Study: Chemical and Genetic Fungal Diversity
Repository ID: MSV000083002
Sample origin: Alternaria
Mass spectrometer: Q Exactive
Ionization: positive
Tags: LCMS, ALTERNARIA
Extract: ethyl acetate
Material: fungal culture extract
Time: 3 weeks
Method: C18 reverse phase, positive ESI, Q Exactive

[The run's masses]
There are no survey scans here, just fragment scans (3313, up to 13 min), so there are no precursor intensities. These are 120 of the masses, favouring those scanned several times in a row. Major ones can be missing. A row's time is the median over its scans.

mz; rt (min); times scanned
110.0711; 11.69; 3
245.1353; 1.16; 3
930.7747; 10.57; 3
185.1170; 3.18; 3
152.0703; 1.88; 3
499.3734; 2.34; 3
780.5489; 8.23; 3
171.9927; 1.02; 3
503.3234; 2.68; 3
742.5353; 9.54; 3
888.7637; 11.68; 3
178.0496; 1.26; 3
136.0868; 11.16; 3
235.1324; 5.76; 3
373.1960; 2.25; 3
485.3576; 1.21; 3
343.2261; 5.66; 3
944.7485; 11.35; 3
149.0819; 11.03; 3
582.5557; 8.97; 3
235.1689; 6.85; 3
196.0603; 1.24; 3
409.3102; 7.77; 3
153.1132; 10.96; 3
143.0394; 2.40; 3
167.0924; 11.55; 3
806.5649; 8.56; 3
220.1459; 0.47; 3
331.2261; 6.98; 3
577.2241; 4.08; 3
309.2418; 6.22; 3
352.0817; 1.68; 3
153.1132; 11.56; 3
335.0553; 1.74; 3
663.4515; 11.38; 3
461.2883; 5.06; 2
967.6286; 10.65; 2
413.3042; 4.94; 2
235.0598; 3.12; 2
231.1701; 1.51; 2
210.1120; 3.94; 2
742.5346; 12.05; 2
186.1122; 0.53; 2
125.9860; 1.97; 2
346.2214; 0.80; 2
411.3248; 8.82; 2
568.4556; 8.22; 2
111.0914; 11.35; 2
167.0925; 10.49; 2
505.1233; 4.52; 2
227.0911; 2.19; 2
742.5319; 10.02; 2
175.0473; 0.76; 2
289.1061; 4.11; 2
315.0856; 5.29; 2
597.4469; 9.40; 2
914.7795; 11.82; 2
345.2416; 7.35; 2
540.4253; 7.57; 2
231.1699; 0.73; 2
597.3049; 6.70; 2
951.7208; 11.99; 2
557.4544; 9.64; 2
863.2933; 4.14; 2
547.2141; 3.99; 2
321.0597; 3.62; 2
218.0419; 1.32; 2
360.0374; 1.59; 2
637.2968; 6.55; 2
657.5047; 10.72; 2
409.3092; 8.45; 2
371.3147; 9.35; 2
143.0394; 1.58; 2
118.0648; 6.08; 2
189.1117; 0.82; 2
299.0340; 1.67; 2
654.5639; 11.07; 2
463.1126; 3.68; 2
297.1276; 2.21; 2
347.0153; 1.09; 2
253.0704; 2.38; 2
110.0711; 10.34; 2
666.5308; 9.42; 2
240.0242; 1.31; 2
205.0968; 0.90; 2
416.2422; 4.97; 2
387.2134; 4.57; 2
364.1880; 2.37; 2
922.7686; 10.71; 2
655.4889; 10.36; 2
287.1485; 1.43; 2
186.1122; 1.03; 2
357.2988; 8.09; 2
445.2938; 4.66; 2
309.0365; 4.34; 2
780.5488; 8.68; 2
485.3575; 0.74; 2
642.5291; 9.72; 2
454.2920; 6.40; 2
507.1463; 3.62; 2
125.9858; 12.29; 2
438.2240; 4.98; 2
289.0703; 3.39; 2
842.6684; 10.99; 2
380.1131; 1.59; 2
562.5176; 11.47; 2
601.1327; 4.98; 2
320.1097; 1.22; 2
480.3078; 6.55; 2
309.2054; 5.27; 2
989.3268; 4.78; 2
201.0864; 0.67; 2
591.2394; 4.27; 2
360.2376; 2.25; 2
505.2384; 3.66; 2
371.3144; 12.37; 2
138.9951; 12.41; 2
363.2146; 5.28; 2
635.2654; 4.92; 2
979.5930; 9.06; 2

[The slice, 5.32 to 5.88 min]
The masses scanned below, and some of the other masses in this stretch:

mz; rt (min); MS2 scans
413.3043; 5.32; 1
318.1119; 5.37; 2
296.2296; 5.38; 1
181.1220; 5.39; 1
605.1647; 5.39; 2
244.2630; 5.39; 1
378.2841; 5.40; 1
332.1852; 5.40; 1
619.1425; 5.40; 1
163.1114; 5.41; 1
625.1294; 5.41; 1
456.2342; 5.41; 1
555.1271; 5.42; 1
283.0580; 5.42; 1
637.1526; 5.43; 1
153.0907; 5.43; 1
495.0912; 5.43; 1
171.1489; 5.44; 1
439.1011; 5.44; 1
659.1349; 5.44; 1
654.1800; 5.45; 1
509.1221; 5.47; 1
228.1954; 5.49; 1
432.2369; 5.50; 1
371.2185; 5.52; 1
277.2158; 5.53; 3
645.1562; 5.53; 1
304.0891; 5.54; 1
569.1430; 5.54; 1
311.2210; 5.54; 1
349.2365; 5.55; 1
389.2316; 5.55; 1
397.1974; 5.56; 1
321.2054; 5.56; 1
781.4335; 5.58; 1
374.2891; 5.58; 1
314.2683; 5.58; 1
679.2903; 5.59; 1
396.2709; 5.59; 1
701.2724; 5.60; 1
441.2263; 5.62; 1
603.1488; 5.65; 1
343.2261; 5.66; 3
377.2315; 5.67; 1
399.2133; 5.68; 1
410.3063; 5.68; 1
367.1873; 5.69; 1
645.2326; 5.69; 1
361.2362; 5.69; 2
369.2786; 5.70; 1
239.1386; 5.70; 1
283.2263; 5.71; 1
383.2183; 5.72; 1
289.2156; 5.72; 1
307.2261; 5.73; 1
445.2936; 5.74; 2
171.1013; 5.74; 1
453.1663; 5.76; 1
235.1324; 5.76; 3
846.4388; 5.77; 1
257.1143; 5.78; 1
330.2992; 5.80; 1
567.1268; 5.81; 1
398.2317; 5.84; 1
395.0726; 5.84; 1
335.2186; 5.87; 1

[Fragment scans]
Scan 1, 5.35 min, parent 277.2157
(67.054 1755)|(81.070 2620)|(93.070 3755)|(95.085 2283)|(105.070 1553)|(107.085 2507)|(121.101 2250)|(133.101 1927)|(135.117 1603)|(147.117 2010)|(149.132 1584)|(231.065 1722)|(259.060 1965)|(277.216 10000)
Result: The ion is C18H29O2+. (p = 1.00).
Peak formulas, by exact mass:
67.054: C5H7+
81.070: C6H9+ (C12H20O2 lost)
93.070: C7H9+ (C11H20O2 lost)
95.085: C7H11+ (C11H18O2 lost)
105.070: C8H9+ (C10H20O2 lost)
107.085: C8H11+ (C10H18O2 lost)
133.101: C10H13+ (C8H16O2 lost)
135.117: C10H15+ (C8H14O2 lost)
147.117: C11H15+ (C7H14O2 lost)
149.132: C11H17+ (C7H12O2 lost)
277.216: precursor

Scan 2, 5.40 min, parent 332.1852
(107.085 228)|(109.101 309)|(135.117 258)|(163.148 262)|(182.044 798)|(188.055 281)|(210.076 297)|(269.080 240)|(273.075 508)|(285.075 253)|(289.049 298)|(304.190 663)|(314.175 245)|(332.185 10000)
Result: The ion is C19H26NO4+. (p = 0.92).
Peak formulas, by exact mass:
107.085: C8H11+
109.101: C8H13+
135.117: C10H15+ (C9H11NO4 lost)
163.148: C12H19+ (C7H7NO4 lost)
182.044: C8H8NO4+ (C11H18 lost)
210.076: C10H12NO4+ (C9H14 lost)
304.190: C18H26NO3+ (CO lost)
314.175: C19H24NO3+ (H2O lost)
332.185: precursor

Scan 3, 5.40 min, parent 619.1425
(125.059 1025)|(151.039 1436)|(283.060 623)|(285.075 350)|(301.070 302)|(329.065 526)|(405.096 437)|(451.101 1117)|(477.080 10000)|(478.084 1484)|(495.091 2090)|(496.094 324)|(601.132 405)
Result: Tentative composition C32H27O13+. A better scan would help confirm this. (p = 0.69).
Peak formulas, by exact mass:
125.059: C7H9O2+
151.039: C8H7O3+
283.060: C16H11O5+
329.065: C17H13O7+
405.096: C23H17O7+
451.101: C24H19O9+ (C8H8O4 lost)
477.080: C25H17O10+ (C7H10O3 lost)
495.091: C25H19O11+ (C7H8O2 lost)
601.132: C32H25O12+ (H2O lost)

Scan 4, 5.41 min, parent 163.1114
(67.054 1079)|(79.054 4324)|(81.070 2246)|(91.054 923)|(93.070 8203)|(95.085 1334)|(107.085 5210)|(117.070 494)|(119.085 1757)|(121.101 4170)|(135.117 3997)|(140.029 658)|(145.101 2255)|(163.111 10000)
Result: The ion is C11H15O+. (p = 1.00).
Peak formulas, by exact mass:
67.054: C5H7+ (C6H8O lost)
79.054: C6H7+ (C5H8O lost)
81.070: C6H9+ (C5H6O lost)
91.054: C7H7+ (C4H8O lost)
93.070: C7H9+ (C4H6O lost)
95.085: C7H11+ (C4H4O lost)
107.085: C8H11+ (C3H4O lost)
117.070: C9H9+ (C2H6O lost)
119.085: C9H11+ (C2H4O lost)
135.117: C10H15+ (CO lost)
145.101: C11H13+ (H2O lost)
163.111: precursor

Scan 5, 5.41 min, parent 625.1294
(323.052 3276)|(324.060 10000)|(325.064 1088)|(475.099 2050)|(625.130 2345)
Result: Tentative composition C32H26NaO12+. This ion alone may not settle the call. (p = 0.88).
Peak formulas, by exact mass:
323.052: C16H12NaO6+
324.060: C16H13NaO6+•
475.099: C24H20NaO9+ (C8H6O3 lost)
625.130: precursor

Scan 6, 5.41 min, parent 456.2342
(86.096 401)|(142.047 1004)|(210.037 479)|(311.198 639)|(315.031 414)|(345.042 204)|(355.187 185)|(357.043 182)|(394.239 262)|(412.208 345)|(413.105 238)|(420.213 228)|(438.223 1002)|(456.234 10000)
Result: C24H35NNaO6+; most likely C24H35NO6 as [M+Na]+. No structure assigned. (p = 0.93).
Peak formulas, by exact mass:
86.096: C5H12N+
142.047: C4H9NNaO3+
210.037: C7H9NNaO5+
311.198: C19H28NaO2+ (C5H7NO4 lost)
355.187: C20H28NaO4+ (C4H7NO2 lost)
412.208: C22H31NNaO5+ (C2H4O lost)
438.223: C24H33NNaO5+ (H2O lost)
456.234: precursor

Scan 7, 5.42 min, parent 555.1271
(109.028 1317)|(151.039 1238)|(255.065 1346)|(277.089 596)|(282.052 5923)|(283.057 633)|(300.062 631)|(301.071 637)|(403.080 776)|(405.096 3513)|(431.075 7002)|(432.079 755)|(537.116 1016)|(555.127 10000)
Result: C31H23O10+; most likely C31H22O10 as [M+H]+. No structure assigned. (p = 0.97).
Peak formulas, by exact mass:
109.028: C6H5O2+
151.039: C8H7O3+
255.065: C15H11O4+
282.052: C16H10O5+•
301.071: C16H13O6+
403.080: C23H15O7+ (C8H8O3 lost)
405.096: C23H17O7+ (C8H6O3 lost)
431.075: C24H15O8+ (C7H8O2 lost)
537.116: C31H21O9+ (H2O lost)
555.127: precursor

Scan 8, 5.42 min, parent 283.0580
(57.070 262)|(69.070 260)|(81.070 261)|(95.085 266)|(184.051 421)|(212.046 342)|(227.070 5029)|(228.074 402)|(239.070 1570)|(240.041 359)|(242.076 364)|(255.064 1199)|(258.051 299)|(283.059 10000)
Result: Precursor loses CO2 to 239.070. Small ions: 95.085 C7H11+, 81.070 C6H9+, 69.070 C5H9+, 57.070 C4H9+.

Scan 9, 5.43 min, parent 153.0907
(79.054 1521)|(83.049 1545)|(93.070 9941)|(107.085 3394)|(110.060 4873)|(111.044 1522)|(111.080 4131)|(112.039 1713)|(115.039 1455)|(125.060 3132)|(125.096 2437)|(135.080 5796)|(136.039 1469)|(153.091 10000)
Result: The ion is C9H13O2+. (p = 1.00).
Peak formulas, by exact mass:
79.054: C6H7+ (C3H6O2 lost)
83.049: C5H7O+ (C4H6O lost)
93.070: C7H9+ (C2H4O2 lost)
107.085: C8H11+ (CH2O2 lost)
111.044: C6H7O2+ (C3H6 lost)
111.080: C7H11O+ (C2H2O lost)
125.060: C7H9O2+ (C2H4 lost)
125.096: C8H13O+ (CO lost)
135.080: C9H11O+ (H2O lost)
153.091: precursor

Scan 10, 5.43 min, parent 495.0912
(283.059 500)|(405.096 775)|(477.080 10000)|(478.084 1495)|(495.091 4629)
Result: Tentative composition C25H19O11+. (p = 0.70).
Peak formulas, by exact mass:
283.059: C16H11O5+
405.096: C23H17O7+ (C2H2O4 lost)
477.080: C25H17O10+ (H2O lost)
495.091: precursor

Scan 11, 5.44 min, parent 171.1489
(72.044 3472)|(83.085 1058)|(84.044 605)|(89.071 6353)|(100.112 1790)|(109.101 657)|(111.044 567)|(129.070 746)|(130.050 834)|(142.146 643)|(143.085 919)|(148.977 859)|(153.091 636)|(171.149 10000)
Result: C9H19N2O+; most likely C9H18N2O as [M+H]+. No structure assigned. (p = 0.98).
Peak formulas, by exact mass:
72.044: C3H6NO+ (C6H13N lost)
83.085: C6H11+ (C3H8N2O lost)
84.044: C4H6NO+ (C5H13N lost)
89.071: C3H9N2O+ (C6H10 lost)
100.112: C6H14N+ (C3H5NO lost)
109.101: C8H13+ (CH6N2O lost)
171.149: precursor

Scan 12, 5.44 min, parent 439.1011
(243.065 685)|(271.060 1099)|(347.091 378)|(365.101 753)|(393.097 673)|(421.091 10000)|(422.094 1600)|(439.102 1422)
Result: C23H19O9+; most likely C23H18O9 as [M+H]+. No structure assigned. (p = 0.85).
Peak formulas, by exact mass:
243.065: C14H11O4+ (C9H8O5 lost)
271.060: C15H11O5+ (C8H8O4 lost)
365.101: C21H17O6+ (C2H2O3 lost)
393.097: C22H17O7+ (CH2O2 lost)
421.091: C23H17O8+ (H2O lost)
439.102: precursor

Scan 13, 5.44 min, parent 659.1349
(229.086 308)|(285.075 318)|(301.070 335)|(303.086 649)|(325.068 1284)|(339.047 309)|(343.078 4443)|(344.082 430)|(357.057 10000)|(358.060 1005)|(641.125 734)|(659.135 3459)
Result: C32H28NaO14+; most likely C32H28O14 as [M+Na]+. No structure assigned. This ion alone may not settle the call. (p = 0.92).
Peak formulas, by exact mass:
303.086: C16H15O6+
325.068: C16H14NaO6+
343.078: C16H16NaO7+
357.057: C16H14NaO8+
641.125: C32H26NaO13+ (H2O lost)
659.135: precursor

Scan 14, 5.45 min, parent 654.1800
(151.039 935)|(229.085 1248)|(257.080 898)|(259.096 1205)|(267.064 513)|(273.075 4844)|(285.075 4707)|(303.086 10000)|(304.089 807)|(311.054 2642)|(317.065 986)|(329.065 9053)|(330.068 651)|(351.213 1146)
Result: Comes out with scan 13, and the two masses fit one molecule, C32H28O14, as [M+Na]+ there and [M+NH4]+ here. The ion is then C32H32NO14+.
Peak formulas, by exact mass:
151.039: C8H7O3+
229.085: C14H13O3+
257.080: C15H13O4+
259.096: C15H15O4+
267.064: C16H11O4+
273.075: C15H13O5+
285.075: C16H13O5+
303.086: C16H15O6+
311.054: C17H11O6+
317.065: C16H13O7+
329.065: C17H13O7+

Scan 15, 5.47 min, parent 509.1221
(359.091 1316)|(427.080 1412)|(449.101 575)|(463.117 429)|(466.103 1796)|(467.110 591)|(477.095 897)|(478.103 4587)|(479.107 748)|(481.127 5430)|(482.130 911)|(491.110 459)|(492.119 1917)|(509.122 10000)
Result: C30H21O8+; most likely C30H20O8 as [M+H]+. No structure assigned. (p = 0.82).
Peak formulas, by exact mass:
359.091: C22H15O5+ (C8H6O3 lost)
427.080: C25H15O7+ (C5H6O lost)
449.101: C28H17O6+ (C2H4O2 lost)
463.117: C29H19O6+ (CH2O2 lost)
466.103: C28H18O7+•
477.095: C29H17O7+ (CH4O lost)
478.103: C29H18O7+•
481.127: C29H21O7+ (CO lost)
492.119: C30H20O7+•
509.122: precursor

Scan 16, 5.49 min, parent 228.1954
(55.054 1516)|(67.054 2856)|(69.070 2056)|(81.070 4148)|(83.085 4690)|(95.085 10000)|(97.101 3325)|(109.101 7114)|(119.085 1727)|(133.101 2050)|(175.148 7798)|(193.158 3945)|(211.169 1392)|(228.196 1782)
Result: The ion is C13H26NO2+. (p = 1.00). Class: Fatty Acyls.
Peak formulas, by exact mass:
55.054: C4H7+ (C9H19NO2 lost)
67.054: C5H7+ (C8H19NO2 lost)
69.070: C5H9+ (C8H17NO2 lost)
81.070: C6H9+ (C7H17NO2 lost)
83.085: C6H11+ (C7H15NO2 lost)
95.085: C7H11+ (C6H15NO2 lost)
97.101: C7H13+ (C6H13NO2 lost)
109.101: C8H13+ (C5H13NO2 lost)
119.085: C9H11+
133.101: C10H13+
175.148: C13H19+ (2 H2O + NH3 lost)
193.158: C13H21O+ (H2O + NH3 lost)
211.169: C13H23O2+ (NH3 lost)
228.196: precursor

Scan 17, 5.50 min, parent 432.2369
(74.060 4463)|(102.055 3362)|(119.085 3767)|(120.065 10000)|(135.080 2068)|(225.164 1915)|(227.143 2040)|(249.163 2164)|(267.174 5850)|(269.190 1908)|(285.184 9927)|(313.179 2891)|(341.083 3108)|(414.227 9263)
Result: The ion is C24H34NO6+. (p = 1.00).
Peak formulas, by exact mass:
74.060: C3H8NO+
102.055: C4H8NO2+
119.085: C9H11+
120.065: C4H10NO3+
135.080: C9H11O+
225.164: C17H21+
227.143: C16H19O+
249.163: C19H21+ (C5H13NO6 lost)
267.174: C19H23O+ (C5H11NO5 lost)
269.190: C19H25O+ (C5H9NO5 lost)
285.184: C19H25O2+ (C5H9NO4 lost)
313.179: C20H25O3+ (C4H9NO3 lost)
414.227: C24H32NO5+ (H2O lost)

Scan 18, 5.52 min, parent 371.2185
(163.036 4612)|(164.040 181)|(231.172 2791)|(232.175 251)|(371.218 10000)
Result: C21H32NaO4+; most likely C21H32O4 as [M+Na]+. No structure assigned. (p = 0.91).
Structure candidates for C21H32O4 [M+Na]+, most likely first:
ACTG toxin B, CC(C)=CCC=C(C)C1CCC(C)(O)C1CC1=C(O)CCC(O)C1=O: 6%
CC(C)=CCCC(C)C1(O)CCC2(C)OC3=C(CC21)C(=O)C(O)CC3: 6%
Tricycloalternarene I, CC(C)=CCCC(C)(O)C1CCC2(C)OC3=C(CC12)C(=O)C(O)CC3: 4%
not listed: 84%
Peak formulas, by exact mass:
163.036: C7H8NaO3+
231.172: C14H24NaO+ (C7H8O3 lost)
371.218: precursor

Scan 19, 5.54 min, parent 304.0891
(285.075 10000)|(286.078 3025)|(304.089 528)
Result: The ion is C16H15O6+. What was isolated is the M+1 isotope of that ion. (p = 0.94)

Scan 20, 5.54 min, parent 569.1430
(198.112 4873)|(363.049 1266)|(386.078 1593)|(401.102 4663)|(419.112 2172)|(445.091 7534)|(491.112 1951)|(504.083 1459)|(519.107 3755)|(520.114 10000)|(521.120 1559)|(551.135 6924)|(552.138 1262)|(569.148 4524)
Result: C32H25O10+; most likely C32H24O10 as [M+H]+. No structure assigned. (p = 0.84).
Peak formulas, by exact mass:
363.049: C20H11O7+
386.078: C23H14O6+•
401.102: C24H17O6+ (C8H8O4 lost)
419.112: C24H19O7+ (C8H6O3 lost)
445.091: C25H17O8+ (C7H8O2 lost)
491.112: C30H19O7+ (C2H6O3 lost)
504.083: C30H16O8+•
519.107: C31H19O8+
520.114: C31H20O8+•
569.148: precursor

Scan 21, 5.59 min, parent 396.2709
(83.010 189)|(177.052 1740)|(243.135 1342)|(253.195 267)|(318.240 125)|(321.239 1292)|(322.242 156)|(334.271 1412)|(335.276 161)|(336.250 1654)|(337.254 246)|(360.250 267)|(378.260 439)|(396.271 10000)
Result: Tentative composition C20H39NNaO5+. (p = 0.51).
Peak formulas, by exact mass:
83.010: C2H4NaO2+
253.195: C19H25+
318.240: C18H33NNaO2+ (C2H6O3 lost)
321.239: C18H34NaO3+ (C2H5NO2 lost)
334.271: C19H37NNaO2+ (CH2O3 lost)
336.250: C18H35NNaO3+ (C2H4O2 lost)
378.260: C20H37NNaO4+ (H2O lost)
396.271: precursor

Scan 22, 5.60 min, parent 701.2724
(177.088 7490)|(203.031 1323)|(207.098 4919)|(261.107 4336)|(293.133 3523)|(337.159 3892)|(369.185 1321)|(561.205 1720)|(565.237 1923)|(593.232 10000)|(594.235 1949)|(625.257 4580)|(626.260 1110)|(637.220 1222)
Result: Ranked ion formulas (unconfirmed): C42H36F3N4O3+, score 0.34.

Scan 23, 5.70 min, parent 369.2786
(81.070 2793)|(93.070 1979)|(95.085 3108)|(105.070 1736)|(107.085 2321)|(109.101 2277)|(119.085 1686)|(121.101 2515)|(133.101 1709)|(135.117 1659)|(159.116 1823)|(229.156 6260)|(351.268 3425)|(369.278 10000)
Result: The ion is C25H37O2+. (p = 0.90).
Peak formulas, by exact mass:
81.070: C6H9+
93.070: C7H9+
95.085: C7H11+
105.070: C8H9+
107.085: C8H11+
109.101: C8H13+
119.085: C9H11+
133.101: C10H13+
135.117: C10H15+
159.116: C12H15+
351.268: C25H35O+ (H2O lost)
369.278: precursor

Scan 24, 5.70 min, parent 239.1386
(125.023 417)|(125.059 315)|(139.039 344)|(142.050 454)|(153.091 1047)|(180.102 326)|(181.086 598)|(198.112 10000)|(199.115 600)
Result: Tentative composition C12H19N2O3+. (p = 0.87).
Peak formulas, by exact mass:
125.023: C6H5O3+ (C6H14N2 lost)
142.050: C6H8NO3+ (C6H11N lost)
153.091: C9H13O2+ (C3H6N2O lost)
181.086: C10H13O3+ (C2H6N2 lost)
198.112: C10H16NO3+ (C2H3N lost)

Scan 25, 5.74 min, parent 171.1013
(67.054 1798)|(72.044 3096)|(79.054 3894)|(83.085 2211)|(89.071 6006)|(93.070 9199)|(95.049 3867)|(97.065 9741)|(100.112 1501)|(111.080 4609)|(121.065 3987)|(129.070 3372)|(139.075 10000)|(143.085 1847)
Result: C9H15O3+; most likely C9H14O3 as [M+H]+. No structure assigned. (p = 0.76).
Peak formulas, by exact mass:
67.054: C5H7+ (C4H8O3 lost)
79.054: C6H7+ (C3H8O3 lost)
83.085: C6H11+ (C3H4O3 lost)
93.070: C7H9+ (C2H6O3 lost)
95.049: C6H7O+ (C3H8O2 lost)
97.065: C6H9O+ (C3H6O2 lost)
111.080: C7H11O+ (C2H4O2 lost)
121.065: C8H9O+
139.075: C8H11O2+ (CH4O lost)

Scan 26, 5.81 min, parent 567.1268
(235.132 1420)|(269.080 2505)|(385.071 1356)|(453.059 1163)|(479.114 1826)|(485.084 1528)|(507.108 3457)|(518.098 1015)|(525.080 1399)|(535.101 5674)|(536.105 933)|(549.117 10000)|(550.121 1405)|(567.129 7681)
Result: C32H23O10+; most likely C32H22O10 as [M+H]+. No structure assigned. (p = 0.94).
Structure candidates for C32H22O10 [M+H]+, most likely first:
COc1cc(O)c2c(O)c3c(c(-c4c(OC)cc5c(c4O)C(=O)c4c(O)cc(C)cc4C5=O)c2c1)C(=O)C(C)=CC3=O: 7%
7,7'-Biphyscion, COc1cc2c(c(O)c1-c1c(OC)cc3c(c1O)C(=O)c1c(O)cc(C)cc1C3=O)C(=O)c1c(O)cc(C)cc1C2=O: 6%
Alterporriol R, COc1cc(O)c2c(c1)C(=O)c1cc(C)c(O)c(-c3c(OC)cc(O)c4c3C(=O)c3cc(C)c(O)cc3C4=O)c1C2=O: 4%
Alterporriol Q, COc1cc(O)c2c(c1)C(=O)c1cc(C)c(O)c(-c3c(OC)cc4c(c3O)C(=O)c3cc(O)c(C)cc3C4=O)c1C2=O: 4%
Floribundone 1, COc1cc2c(c(O)c1-c1c(OC)cc(O)c3c1C(=O)c1cc(C)cc(O)c1C3=O)C(=O)c1c(O)cc(C)cc1C2=O: 4%
not listed: 75%
Peak formulas, by exact mass:
269.080: C16H13O4+
385.071: C23H13O6+ (C9H10O4 lost)
507.108: C30H19O8+ (C2H4O2 lost)
518.098: C31H18O8+•
525.080: C29H17O10+ (C3H6 lost)
535.101: C31H19O9+ (CH4O lost)
549.117: C32H21O9+ (H2O lost)
567.129: precursor

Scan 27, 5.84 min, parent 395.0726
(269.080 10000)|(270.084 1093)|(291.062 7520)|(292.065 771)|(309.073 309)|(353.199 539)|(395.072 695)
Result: C19H16NaO8+; most likely C19H16O8 as [M+Na]+. No structure assigned. (p = 0.80).
Peak formulas, by exact mass:
269.080: C16H13O4+ (C3H3NaO4 lost)
291.062: C16H12NaO4+ (C3H4O4 lost)
395.072: precursor

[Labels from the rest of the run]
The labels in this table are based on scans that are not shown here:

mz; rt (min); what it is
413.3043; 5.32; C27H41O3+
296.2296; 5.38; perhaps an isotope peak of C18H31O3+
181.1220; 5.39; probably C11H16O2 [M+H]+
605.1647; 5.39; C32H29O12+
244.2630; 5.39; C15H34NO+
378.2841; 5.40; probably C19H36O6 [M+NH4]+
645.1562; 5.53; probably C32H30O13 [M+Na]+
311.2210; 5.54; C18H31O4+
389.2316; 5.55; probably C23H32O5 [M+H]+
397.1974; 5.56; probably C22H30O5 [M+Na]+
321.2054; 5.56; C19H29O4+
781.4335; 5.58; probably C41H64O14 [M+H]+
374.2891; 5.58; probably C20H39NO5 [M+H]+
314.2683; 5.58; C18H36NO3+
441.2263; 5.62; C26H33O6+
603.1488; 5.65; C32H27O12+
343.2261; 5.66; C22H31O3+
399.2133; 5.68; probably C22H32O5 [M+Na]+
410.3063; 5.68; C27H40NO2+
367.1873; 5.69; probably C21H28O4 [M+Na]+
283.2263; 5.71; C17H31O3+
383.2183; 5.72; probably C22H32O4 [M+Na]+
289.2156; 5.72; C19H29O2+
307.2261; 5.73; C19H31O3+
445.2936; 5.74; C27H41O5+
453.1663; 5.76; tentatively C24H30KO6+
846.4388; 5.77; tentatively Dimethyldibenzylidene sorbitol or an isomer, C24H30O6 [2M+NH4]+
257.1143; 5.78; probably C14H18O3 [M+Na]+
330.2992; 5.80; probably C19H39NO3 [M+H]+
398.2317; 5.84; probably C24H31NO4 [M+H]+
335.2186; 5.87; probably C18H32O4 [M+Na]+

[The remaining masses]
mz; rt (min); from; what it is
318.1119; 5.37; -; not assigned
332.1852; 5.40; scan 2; C19H26NO4+
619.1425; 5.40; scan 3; tentatively C32H27O13+
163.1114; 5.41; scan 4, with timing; probably [M+H-H2O]+ of the molecule that gives 181.1220 (C11H16O2)
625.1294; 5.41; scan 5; tentatively C32H26NaO12+
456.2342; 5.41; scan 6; probably C24H35NO6 [M+Na]+
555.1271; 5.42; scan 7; probably C31H22O10 [M+H]+
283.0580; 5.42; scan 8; not assigned
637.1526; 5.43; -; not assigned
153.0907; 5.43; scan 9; C9H13O2+
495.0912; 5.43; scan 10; tentatively C25H19O11+
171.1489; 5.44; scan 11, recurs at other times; probably C9H18N2O [M+H]+ (perhaps background, or a peak's tail)
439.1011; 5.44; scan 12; probably C23H18O9 [M+H]+
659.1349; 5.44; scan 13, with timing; probably [M+Na]+ of the molecule that gives 654.1800 (C32H28O14)
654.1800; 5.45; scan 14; probably C32H28O14 [M+NH4]+
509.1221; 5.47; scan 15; probably C30H20O8 [M+H]+
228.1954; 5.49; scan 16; C13H26NO2+
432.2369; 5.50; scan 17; C24H34NO6+
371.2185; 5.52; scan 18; probably C21H32O4 [M+Na]+
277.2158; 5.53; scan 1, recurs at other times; C18H29O2+ (perhaps background, or a peak's tail)
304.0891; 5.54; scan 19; perhaps an isotope peak of C16H15O6+
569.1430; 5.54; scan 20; probably C32H24O10 [M+H]+
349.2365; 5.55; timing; probably [M+H]+ of the molecule that gives 371.2185 (C21H32O4)
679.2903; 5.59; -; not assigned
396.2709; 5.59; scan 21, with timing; probably [M+Na]+ of the molecule that gives 374.2891 (C20H39NO5)
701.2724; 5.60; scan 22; not assigned
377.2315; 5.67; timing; probably [M+H]+ of the molecule that gives 399.2133 (C22H32O5)
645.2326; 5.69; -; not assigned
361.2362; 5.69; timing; probably [M+H]+ of the molecule that gives 383.2183 (C22H32O4)
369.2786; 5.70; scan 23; C25H37O2+
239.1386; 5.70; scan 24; tentatively C12H19N2O3+
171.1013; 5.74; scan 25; probably C9H14O3 [M+H]+
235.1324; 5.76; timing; probably [M+H]+ of the molecule that gives 257.1143 (C14H18O3)
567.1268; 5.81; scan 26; probably C32H22O10 [M+H]+
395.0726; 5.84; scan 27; probably C19H16O8 [M+Na]+

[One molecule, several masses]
- At 5.39 min, 2 masses probably come from one molecule, C11H16O2: 181.1220 [M+H]+ and 163.1114 [M+H-H2O]+.
- At 5.45 min, 2 masses probably come from one molecule, C32H28O14: 654.1800 [M+NH4]+ and 659.1349 [M+Na]+.
- At 5.52 min, 2 masses probably come from one molecule, C21H32O4: 371.2185 [M+Na]+ and 349.2365 [M+H]+.
- At 5.58 min, 2 masses probably come from one molecule, C20H39NO5: 374.2891 [M+H]+ and 396.2709 [M+Na]+.
- At 5.68 min, 2 masses probably come from one molecule, C22H32O5: 399.2133 [M+Na]+ and 377.2315 [M+H]+.
- At 5.72 min, 2 masses probably come from one molecule, C22H32O4: 383.2183 [M+Na]+ and 361.2362 [M+H]+.
- At 5.78 min, 2 masses probably come from one molecule, C14H18O3: 257.1143 [M+Na]+ and 235.1324 [M+H]+.